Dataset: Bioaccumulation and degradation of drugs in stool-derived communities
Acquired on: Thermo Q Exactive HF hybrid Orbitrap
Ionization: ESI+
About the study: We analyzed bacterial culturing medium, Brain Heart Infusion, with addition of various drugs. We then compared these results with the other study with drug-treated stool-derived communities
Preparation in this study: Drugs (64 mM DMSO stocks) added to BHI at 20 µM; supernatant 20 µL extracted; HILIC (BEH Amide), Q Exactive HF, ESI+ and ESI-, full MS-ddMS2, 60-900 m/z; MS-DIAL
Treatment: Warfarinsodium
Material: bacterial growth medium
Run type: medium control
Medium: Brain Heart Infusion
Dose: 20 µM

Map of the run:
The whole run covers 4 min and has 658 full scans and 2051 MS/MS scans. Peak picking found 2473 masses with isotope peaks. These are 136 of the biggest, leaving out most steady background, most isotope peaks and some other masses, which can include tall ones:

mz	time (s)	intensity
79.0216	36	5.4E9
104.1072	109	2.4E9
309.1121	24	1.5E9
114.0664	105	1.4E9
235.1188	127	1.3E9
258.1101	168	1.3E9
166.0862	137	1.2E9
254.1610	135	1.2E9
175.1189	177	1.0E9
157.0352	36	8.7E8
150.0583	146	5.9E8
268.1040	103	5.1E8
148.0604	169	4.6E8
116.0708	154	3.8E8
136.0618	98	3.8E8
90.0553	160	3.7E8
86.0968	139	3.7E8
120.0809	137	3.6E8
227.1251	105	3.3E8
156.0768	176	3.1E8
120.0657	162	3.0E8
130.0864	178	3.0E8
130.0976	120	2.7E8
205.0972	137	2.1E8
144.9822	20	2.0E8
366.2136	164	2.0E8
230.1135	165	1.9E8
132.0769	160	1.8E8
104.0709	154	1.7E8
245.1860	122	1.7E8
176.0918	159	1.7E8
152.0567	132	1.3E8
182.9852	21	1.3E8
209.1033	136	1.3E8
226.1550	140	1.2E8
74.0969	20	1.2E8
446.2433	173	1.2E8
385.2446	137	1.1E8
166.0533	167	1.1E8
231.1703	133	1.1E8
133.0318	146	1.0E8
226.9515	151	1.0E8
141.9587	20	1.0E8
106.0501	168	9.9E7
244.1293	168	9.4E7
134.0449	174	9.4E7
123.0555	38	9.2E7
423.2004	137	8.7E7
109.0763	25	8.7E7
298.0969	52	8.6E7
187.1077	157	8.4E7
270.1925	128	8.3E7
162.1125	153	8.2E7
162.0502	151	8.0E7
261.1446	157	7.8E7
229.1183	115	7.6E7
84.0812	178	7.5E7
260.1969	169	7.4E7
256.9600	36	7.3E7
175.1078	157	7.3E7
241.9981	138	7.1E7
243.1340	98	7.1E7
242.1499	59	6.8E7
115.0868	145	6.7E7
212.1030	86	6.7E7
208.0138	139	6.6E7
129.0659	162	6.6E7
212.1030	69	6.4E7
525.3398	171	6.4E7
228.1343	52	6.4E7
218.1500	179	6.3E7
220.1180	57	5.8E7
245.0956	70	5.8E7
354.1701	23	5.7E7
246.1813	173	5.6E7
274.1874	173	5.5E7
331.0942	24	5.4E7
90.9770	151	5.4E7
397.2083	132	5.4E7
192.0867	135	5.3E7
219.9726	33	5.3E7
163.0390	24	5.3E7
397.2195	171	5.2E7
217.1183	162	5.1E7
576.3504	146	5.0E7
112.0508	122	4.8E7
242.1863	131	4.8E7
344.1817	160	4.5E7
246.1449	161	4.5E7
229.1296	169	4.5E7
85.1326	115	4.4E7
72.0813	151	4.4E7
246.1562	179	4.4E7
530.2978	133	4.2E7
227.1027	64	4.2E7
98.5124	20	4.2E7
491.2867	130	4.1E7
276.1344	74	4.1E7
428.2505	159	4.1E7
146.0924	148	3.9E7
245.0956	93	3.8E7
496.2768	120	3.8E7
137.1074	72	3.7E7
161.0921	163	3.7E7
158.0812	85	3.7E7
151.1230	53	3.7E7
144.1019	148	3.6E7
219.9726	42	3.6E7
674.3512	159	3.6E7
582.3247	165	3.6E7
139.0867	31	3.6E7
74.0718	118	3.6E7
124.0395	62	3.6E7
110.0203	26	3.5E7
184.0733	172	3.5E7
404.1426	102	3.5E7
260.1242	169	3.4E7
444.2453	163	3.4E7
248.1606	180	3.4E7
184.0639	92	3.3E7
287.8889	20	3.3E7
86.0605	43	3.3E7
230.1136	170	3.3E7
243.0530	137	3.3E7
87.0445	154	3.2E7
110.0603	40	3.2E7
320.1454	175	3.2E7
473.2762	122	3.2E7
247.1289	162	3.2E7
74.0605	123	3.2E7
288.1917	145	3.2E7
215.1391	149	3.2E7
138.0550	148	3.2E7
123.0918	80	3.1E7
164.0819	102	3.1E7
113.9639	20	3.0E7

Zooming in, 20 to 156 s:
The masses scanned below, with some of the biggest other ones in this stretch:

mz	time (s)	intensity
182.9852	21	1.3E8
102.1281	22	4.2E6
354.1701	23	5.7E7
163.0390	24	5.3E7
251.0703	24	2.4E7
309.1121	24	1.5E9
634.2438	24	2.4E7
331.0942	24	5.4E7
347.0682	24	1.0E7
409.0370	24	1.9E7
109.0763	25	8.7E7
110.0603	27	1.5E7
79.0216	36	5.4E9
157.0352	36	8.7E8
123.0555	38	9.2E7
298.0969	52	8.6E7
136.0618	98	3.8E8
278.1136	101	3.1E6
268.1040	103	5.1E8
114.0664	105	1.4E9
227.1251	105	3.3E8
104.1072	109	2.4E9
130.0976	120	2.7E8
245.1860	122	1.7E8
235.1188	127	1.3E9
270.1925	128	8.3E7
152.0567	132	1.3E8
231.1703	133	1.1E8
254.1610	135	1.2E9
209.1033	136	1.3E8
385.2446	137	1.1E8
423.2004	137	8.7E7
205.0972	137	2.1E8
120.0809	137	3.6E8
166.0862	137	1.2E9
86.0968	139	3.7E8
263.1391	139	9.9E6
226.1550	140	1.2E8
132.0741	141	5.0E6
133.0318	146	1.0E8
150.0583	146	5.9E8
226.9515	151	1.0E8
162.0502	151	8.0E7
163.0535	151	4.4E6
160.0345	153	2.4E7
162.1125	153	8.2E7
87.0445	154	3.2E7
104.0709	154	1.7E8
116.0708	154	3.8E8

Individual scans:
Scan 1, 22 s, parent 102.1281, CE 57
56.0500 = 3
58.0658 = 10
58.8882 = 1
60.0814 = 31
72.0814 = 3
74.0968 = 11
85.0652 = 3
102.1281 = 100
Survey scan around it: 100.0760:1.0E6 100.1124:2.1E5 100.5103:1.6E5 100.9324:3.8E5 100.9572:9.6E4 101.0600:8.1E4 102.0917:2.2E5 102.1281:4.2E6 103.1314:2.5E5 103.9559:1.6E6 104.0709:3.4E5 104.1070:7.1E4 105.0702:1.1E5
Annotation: Composition C6H16N+; not identified further. Confidence 0.99. Likely class: Organonitrogen compounds.
Peaks: 58.0658 = C3H8N+ loss of C3H8 | 60.0814 = C3H10N+ loss of C3H6 | 72.0814 = C4H10N+ loss of C2H6 | 74.0968 = C4H12N+ loss of C2H4 | 102.1281 = C6H16N+ (precursor)

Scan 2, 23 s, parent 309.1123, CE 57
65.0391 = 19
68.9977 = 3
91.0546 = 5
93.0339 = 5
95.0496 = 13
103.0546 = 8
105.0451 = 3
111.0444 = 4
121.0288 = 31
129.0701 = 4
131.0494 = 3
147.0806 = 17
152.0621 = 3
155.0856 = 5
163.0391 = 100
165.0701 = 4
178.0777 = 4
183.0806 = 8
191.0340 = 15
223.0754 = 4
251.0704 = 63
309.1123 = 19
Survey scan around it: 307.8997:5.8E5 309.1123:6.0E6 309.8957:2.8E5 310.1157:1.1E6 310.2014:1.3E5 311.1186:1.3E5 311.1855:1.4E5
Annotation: Composition C19H17O4+; not identified further. Confidence 1.00.
Peaks: 65.0391 = C5H5+ | 91.0546 = C7H7+ | 93.0339 = C6H5O+ | 95.0496 = C6H7O+ | 103.0546 = C8H7+ | 121.0288 = C7H5O2+ | 147.0806 = C10H11O+ | 155.0856 = C12H11+ | 163.0391 = C9H7O3+ | 183.0806 = C13H11O+ | 191.0340 = C10H7O4+ | 251.0704 = C16H11O3+ loss of C3H6O | 309.1123 = C19H17O4+ (precursor)

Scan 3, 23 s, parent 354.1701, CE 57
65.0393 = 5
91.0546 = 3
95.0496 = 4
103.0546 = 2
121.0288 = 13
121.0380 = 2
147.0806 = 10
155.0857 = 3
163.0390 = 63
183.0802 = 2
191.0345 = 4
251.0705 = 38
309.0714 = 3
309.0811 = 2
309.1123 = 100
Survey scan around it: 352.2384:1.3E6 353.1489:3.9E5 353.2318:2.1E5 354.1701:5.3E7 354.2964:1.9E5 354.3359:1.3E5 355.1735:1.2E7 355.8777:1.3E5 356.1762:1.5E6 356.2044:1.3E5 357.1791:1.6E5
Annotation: Composition C21H24NO4+; not identified further. Confidence 0.98.
Peaks: 65.0393 = C5H5+ | 121.0288 = C7H5O2+ | 147.0806 = C10H11O+ | 163.0390 = C9H7O3+ | 251.0705 = C16H11O3+ | 309.1123 = C19H17O4+ loss of C2H7N

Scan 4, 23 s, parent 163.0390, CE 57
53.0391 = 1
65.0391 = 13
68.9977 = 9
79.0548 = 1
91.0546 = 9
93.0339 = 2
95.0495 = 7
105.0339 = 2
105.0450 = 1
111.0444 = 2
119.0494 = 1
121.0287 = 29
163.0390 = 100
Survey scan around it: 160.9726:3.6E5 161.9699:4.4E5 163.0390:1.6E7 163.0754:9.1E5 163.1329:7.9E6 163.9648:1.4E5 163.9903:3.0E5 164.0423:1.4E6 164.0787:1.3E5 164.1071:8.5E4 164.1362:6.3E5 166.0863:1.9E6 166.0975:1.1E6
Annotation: Elutes with scan 2, whose fragments include this mass, so it may be a piece formed before the scan. Without that clue: Composition C9H7O3+; not identified further. Confidence 1.00. Likely class: Coumarins and derivatives. May be an in-source fragment.
Peaks: 65.0391 = C5H5+ loss of C4H2O3 | 68.9977 = C3HO2+ loss of C6H6O | 79.0548 = C6H7+ loss of C3O3 | 91.0546 = C7H7+ loss of C2O3 | 93.0339 = C6H5O+ loss of C3H2O2 | 105.0339 = C7H5O+ loss of C2H2O2 | 119.0494 = C8H7O+ loss of CO2 | 121.0287 = C7H5O2+ loss of C2H2O | 163.0390 = C9H7O3+ (precursor)

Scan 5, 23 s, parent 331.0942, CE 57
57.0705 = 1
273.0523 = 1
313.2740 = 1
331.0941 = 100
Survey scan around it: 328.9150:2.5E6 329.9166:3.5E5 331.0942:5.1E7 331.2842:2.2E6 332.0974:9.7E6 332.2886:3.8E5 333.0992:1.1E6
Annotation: Appears at about the same time as scan 2, and the two masses fit one molecule, C19H16O4, as [M+H]+ there and [M+Na]+ here. The ion is then C19H16NaO4+.
Peaks: 57.0705 = C4H9+ | 273.0523 = C16H10NaO3+ loss of C3H6O | 331.0941 = C19H16NaO4+ (precursor)

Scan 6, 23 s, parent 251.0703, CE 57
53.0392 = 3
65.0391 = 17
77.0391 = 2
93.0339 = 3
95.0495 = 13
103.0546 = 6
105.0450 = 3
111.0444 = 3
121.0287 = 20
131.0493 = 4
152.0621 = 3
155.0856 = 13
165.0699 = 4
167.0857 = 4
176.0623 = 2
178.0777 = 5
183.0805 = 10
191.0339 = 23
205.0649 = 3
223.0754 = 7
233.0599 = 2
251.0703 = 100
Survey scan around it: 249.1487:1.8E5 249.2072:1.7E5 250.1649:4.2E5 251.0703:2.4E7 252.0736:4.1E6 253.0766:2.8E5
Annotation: Comes out with scan 2, whose fragments include this mass, so it may be a piece broken off in the ion source. Going by this scan only: Composition C16H11O3+; not identified further. May be an in-source fragment. Confidence 0.99.
Peaks: 53.0392 = C4H5+ | 65.0391 = C5H5+ | 77.0391 = C6H5+ | 93.0339 = C6H5O+ | 103.0546 = C8H7+ | 121.0287 = C7H5O2+ | 131.0493 = C9H7O+ | 152.0621 = C12H8+• | 165.0699 = C13H9+ loss of C3H2O3 | 167.0857 = C13H11+ loss of C3O3 | 178.0777 = C14H10+• | 205.0649 = C15H9O+ loss of CH2O2 | 223.0754 = C15H11O2+ loss of CO | 233.0599 = C16H9O2+ loss of H2O | 251.0703 = C16H11O3+ (precursor)

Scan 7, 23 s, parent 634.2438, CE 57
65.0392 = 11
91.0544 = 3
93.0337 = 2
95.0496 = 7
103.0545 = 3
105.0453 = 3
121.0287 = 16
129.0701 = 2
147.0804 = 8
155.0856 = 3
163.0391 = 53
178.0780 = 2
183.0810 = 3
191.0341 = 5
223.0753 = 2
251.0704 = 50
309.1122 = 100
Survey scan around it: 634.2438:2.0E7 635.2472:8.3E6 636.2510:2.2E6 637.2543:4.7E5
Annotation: Elutes with scan 2, and the two masses fit one molecule, C19H16O4, as [M+H]+ there and [2M+NH4]+ here. The ion is then C38H36NO8+.
Peaks: 65.0392 = C5H5+ | 95.0496 = C6H7O+ | 121.0287 = C7H5O2+ | 147.0804 = C10H11O+ | 163.0391 = C9H7O3+ | 191.0341 = C10H7O4+ | 251.0704 = C16H11O3+ | 309.1122 = C19H17O4+

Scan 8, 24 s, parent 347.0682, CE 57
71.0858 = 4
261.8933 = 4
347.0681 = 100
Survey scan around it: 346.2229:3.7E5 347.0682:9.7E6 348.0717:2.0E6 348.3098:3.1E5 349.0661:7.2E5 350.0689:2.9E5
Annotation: Appears at about the same time as scan 2, and the two masses fit one molecule, C19H16O4, as [M+H]+ there and [M+K]+ here. The ion is then C19H16KO4+.

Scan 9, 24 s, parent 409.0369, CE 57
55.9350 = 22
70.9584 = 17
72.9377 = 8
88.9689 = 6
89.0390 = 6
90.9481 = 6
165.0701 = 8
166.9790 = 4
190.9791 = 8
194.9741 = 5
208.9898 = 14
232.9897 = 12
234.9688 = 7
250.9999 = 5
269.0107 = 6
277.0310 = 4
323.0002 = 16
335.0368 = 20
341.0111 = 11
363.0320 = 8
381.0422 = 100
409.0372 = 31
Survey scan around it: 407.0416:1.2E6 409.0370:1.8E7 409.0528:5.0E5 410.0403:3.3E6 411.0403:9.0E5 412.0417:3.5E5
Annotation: Tentative composition C19H16NaO5P2+. Confidence 0.66.
Peaks: 89.0390 = C7H5+ | 165.0701 = C13H9+ | 234.9688 = C8H6NaO3P2+ | 250.9999 = C9H10NaO3P2+ | 323.0002 = C15H10NaO3P2+ loss of C4H6O2 | 341.0111 = C15H12NaO4P2+ loss of C4H4O | 363.0320 = C18H14NaO3P2+ loss of CH2O2 | 381.0422 = C18H16NaO4P2+ loss of CO | 409.0372 = C19H16NaO5P2+ (precursor)

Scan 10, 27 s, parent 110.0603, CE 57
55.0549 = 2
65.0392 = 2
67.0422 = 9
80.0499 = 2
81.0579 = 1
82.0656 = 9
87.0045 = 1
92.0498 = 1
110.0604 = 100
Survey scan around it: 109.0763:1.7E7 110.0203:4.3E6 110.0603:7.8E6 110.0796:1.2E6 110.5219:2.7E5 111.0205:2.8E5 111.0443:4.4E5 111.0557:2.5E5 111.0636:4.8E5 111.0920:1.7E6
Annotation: Composition C6H8NO+; not identified further. May be an in-source fragment. Confidence 1.00.
Peaks: 55.0549 = C4H7+ loss of C2HNO | 65.0392 = C5H5+ loss of CH3NO | 80.0499 = C5H6N+ loss of CH2O | 82.0656 = C5H8N+ loss of CO | 92.0498 = C6H6N+ loss of H2O | 110.0604 = C6H8NO+ (precursor)

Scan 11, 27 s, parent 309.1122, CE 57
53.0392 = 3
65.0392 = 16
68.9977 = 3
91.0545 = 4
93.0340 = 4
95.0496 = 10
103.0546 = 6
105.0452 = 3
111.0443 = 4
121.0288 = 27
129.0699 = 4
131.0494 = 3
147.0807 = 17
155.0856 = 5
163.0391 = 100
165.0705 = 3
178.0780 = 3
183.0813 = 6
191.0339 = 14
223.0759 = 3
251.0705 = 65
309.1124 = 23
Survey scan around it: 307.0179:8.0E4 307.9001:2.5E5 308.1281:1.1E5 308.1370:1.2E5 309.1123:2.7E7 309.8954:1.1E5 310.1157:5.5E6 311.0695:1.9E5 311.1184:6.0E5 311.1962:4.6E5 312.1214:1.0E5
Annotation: Appears at about the same time as scan 7, and together they fit one molecule, C19H16O4, as [2M+NH4]+ there and [M+H]+ here. The ion is then C19H17O4+.
Peaks: 65.0392 = C5H5+ | 93.0340 = C6H5O+ | 95.0496 = C6H7O+ | 103.0546 = C8H7+ | 121.0288 = C7H5O2+ | 147.0807 = C10H11O+ | 155.0856 = C12H11+ | 163.0391 = C9H7O3+ | 183.0813 = C13H11O+ | 191.0339 = C10H7O4+ | 251.0705 = C16H11O3+ loss of C3H6O | 309.1124 = C19H17O4+ (precursor)

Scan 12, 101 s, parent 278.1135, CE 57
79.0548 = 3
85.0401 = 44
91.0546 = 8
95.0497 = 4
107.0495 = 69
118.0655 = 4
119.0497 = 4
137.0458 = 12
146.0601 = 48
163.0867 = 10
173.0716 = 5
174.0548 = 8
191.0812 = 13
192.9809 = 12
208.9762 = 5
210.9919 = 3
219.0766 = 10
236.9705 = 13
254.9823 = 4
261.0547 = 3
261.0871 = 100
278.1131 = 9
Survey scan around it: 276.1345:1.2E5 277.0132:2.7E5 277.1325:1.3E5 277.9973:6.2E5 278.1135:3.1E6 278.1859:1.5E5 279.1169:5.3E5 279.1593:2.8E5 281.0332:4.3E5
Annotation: Likely formula C13H15N3O4 ([M+H]+, ion C13H16N3O4+). Confidence 0.77.
Candidates for C13H15N3O4 [M+H]+, with the chance of each: NC(=O)CC1NC(=O)C(Cc2ccc(O)cc2)NC1=O (in silico), p=15% | something else, p=85%
Peaks: 85.0401 = C3H5N2O+ | 91.0546 = C7H7+ | 95.0497 = C6H7O+ | 107.0495 = C7H7O+ | 146.0601 = C9H8NO+ | 163.0867 = C9H11N2O+ | 173.0716 = C10H9N2O+ | 174.0548 = C10H8NO2+ | 191.0812 = C10H11N2O2+ loss of C3H5NO2 | 219.0766 = C11H11N2O3+ loss of C2H5NO | 261.0871 = C13H13N2O4+ loss of NH3 | 278.1131 = C13H16N3O4+ (precursor)

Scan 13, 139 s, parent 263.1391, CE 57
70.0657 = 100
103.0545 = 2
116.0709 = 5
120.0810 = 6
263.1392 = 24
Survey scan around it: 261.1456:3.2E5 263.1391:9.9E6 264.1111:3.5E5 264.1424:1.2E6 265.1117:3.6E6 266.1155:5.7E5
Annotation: Composition C14H19N2O3+; not identified further. Confidence 1.00.
Peaks: 70.0657 = C4H8N+ | 116.0709 = C5H10NO2+ | 120.0810 = C8H10N+ | 263.1392 = C14H19N2O3+ (precursor)

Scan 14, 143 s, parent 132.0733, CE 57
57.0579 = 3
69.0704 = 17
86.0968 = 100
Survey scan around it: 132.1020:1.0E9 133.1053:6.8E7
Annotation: Fragments with one fitting formula: 86.0968 C5H12N+, 69.0704 C5H9+. No confident formula. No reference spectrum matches. The spectrum may be mixed.

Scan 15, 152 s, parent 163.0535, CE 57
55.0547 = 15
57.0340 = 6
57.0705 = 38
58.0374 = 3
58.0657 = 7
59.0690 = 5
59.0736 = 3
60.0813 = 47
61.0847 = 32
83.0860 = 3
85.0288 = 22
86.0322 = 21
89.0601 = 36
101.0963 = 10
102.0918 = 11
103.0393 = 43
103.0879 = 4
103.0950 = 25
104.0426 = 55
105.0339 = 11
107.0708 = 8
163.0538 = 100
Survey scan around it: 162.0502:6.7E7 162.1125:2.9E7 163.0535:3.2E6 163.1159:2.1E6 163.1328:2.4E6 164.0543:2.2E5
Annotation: Fragments with one fitting formula: 89.0601 C4H9O2+, 85.0288 C4H5O2+, 83.0860 C6H11+, 60.0813 C3H10N+, 58.0657 C3H8N+, 57.0705 C4H9+, 57.0340 C3H5O+, 55.0547 C4H7+. No confident formula. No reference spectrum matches. The spectrum may be mixed.

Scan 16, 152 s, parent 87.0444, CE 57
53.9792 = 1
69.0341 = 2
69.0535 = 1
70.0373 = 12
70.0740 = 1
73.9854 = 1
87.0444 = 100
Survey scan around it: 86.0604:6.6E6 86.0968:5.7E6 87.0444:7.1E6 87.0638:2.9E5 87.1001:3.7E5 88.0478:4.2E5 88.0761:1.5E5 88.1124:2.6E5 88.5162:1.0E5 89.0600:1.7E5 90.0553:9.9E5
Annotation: Precursor loses H2O to 69.0341. Fragments with one fitting formula: 69.0341 C4H5O+. No confident formula. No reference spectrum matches.

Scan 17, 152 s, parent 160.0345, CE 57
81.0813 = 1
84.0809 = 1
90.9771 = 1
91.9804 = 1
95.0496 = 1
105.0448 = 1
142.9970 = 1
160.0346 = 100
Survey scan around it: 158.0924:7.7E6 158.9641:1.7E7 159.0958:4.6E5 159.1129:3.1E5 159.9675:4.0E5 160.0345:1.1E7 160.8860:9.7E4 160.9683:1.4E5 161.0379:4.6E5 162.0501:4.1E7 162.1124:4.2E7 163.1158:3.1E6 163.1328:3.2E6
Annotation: Reads as inorganic or metal-containing ion. Confidence 0.80.

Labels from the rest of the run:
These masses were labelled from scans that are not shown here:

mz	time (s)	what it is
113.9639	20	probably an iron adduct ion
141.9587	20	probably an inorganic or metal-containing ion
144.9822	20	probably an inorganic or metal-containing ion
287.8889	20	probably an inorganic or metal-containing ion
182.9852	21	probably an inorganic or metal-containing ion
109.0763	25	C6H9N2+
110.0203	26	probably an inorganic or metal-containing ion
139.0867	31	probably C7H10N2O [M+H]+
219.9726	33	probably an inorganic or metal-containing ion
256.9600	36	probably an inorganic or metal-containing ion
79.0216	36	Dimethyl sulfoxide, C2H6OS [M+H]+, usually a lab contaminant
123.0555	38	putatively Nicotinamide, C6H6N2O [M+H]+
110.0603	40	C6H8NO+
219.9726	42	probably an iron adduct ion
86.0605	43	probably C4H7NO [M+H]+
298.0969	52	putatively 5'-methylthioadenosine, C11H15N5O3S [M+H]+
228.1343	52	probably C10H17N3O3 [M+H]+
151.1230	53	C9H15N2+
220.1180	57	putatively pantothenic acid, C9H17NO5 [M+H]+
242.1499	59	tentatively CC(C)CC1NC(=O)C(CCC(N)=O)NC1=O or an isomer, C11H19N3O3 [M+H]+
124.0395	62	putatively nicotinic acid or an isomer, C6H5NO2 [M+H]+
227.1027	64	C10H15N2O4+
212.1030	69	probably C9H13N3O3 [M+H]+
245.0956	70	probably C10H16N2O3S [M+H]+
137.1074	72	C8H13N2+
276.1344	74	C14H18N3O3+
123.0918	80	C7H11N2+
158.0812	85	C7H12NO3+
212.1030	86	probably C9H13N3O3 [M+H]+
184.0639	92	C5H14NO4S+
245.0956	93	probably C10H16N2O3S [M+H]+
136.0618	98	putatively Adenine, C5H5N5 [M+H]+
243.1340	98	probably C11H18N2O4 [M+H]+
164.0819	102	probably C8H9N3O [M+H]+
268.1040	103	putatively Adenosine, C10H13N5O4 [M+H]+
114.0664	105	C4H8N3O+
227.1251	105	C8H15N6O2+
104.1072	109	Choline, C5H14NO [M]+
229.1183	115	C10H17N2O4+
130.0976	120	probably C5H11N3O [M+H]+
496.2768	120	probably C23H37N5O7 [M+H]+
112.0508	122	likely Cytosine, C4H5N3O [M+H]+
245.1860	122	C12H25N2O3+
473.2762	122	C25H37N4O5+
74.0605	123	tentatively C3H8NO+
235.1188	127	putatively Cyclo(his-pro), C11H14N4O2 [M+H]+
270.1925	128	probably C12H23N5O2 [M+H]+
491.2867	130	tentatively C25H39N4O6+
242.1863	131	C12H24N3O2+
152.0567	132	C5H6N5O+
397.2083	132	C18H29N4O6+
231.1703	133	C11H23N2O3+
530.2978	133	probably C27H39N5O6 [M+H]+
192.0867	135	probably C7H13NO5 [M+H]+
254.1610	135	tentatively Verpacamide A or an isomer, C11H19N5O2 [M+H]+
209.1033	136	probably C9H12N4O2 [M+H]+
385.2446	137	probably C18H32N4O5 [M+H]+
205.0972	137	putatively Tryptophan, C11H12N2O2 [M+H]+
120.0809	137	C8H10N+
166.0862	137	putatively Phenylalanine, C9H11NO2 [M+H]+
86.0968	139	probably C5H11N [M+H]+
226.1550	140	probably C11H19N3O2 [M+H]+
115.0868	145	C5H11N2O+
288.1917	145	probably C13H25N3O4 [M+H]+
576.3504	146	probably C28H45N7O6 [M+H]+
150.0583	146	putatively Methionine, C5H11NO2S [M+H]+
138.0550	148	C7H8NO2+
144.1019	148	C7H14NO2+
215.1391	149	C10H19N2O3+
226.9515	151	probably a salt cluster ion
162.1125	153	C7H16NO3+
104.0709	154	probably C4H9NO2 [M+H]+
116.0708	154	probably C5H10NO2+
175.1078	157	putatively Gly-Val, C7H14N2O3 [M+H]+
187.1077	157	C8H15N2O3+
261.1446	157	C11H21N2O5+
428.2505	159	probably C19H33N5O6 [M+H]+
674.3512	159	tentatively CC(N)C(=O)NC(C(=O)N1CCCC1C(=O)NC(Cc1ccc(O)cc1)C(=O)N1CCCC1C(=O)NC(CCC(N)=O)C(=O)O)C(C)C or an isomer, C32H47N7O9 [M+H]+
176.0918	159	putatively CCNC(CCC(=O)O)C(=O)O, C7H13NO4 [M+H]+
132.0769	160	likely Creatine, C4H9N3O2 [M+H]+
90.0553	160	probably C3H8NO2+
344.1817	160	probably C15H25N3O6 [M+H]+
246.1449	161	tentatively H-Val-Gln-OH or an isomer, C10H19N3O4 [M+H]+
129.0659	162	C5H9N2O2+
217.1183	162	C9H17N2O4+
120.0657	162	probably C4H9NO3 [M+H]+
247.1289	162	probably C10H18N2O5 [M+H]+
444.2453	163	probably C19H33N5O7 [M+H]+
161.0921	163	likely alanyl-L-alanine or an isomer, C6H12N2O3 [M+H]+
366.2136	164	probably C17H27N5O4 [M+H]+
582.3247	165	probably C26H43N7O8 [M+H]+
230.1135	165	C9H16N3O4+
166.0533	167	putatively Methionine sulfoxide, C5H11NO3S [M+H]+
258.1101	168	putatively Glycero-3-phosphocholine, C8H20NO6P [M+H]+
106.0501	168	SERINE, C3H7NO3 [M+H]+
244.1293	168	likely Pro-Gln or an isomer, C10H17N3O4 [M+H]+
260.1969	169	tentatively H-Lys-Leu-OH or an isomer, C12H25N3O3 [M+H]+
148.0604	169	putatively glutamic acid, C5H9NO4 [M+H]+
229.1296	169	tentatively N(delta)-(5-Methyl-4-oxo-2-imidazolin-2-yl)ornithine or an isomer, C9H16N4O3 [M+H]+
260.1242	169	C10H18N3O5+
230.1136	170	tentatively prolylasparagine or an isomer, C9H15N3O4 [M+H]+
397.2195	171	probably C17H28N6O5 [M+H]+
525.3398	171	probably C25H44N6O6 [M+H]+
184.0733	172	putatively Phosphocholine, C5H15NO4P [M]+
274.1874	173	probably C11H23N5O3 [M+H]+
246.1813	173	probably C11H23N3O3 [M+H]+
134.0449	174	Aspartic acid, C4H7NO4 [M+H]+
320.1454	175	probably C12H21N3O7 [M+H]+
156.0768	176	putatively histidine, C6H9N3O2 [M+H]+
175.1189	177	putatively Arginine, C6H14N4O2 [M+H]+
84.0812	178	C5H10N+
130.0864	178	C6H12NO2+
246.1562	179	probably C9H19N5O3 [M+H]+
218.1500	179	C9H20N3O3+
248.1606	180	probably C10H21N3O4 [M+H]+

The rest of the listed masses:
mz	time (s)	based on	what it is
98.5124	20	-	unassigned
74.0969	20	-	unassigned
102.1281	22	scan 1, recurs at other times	C6H16N+ (perhaps background, or a peak's tail)
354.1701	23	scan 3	C21H24NO4+
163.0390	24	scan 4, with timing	C9H7O3+, probably an in-source fragment of the molecule that gives 354.1701 (C21H24NO4+)
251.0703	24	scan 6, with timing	C16H11O3+, probably an in-source fragment of the molecule that gives 634.2438 (C19H16O4)
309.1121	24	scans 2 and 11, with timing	probably [M+H]+ of the molecule that gives 634.2438 (C19H16O4)
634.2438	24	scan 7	probably C19H16O4 [2M+NH4]+
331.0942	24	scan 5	tentatively C19H16NaO4+, which with 347.0682 fits [M+Na]+ of C19H16O4
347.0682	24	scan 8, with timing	probably [M+K]+ of the molecule that gives 331.0942 (tentatively C19H16O4)
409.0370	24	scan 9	tentatively C19H16NaO5P2+
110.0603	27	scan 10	C6H8NO+
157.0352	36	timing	probably [2M+H]+ of the molecule that gives 79.0216 (Dimethyl sulfoxide), usually a lab contaminant
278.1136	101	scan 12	probably C13H15N3O4 [M+H]+
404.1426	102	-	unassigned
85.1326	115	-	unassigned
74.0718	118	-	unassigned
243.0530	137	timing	probably [M+K]+ of the molecule that gives 205.0972 (putatively Tryptophan)
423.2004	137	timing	probably [M+K]+ of the molecule that gives 385.2446 (C18H32N4O5)
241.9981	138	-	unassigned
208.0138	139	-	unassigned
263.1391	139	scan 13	C14H19N2O3+
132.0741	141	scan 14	unassigned
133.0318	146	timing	probably [M+H-NH3]+ of the molecule that gives 150.0583 (putatively Methionine)
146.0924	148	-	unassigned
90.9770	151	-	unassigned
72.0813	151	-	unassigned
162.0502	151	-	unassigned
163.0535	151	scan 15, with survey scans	probably an isotope peak of 162.0502
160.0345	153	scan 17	probably an inorganic or metal-containing ion
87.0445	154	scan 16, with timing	probably [M+H-NH3]+ of the molecule that gives 104.0709 (C4H9NO2)
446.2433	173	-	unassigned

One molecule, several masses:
- At 24 s, 3 masses probably come from one molecule, C19H16O4: 634.2438 [2M+NH4]+, 309.1121 [M+H]+ and 251.0703 fragment.
- At 24 s, 2 masses probably come from one molecule, C19H16O4: 331.0942 [M+Na]+ and 347.0682 [M+K]+.
- At 36 s, 2 masses probably come from one molecule, Dimethyl sulfoxide (C2H6OS), usually a lab contaminant: 79.0216 [M+H]+ and 157.0352 [2M+H]+.
- At 137 s, 2 masses probably come from one molecule, C18H32N4O5: 385.2446 [M+H]+ and 423.2004 [M+K]+.
- At 137 s, 2 masses probably come from one molecule, putatively Tryptophan (C11H12N2O2): 205.0972 [M+H]+ and 243.0530 [M+K]+.
- At 146 s, 2 masses probably come from one molecule, putatively Methionine (C5H11NO2S): 150.0583 [M+H]+ and 133.0318 [M+H-NH3]+.
- At 154 s, 2 masses probably come from one molecule, C4H9NO2: 104.0709 [M+H]+ and 87.0445 [M+H-NH3]+.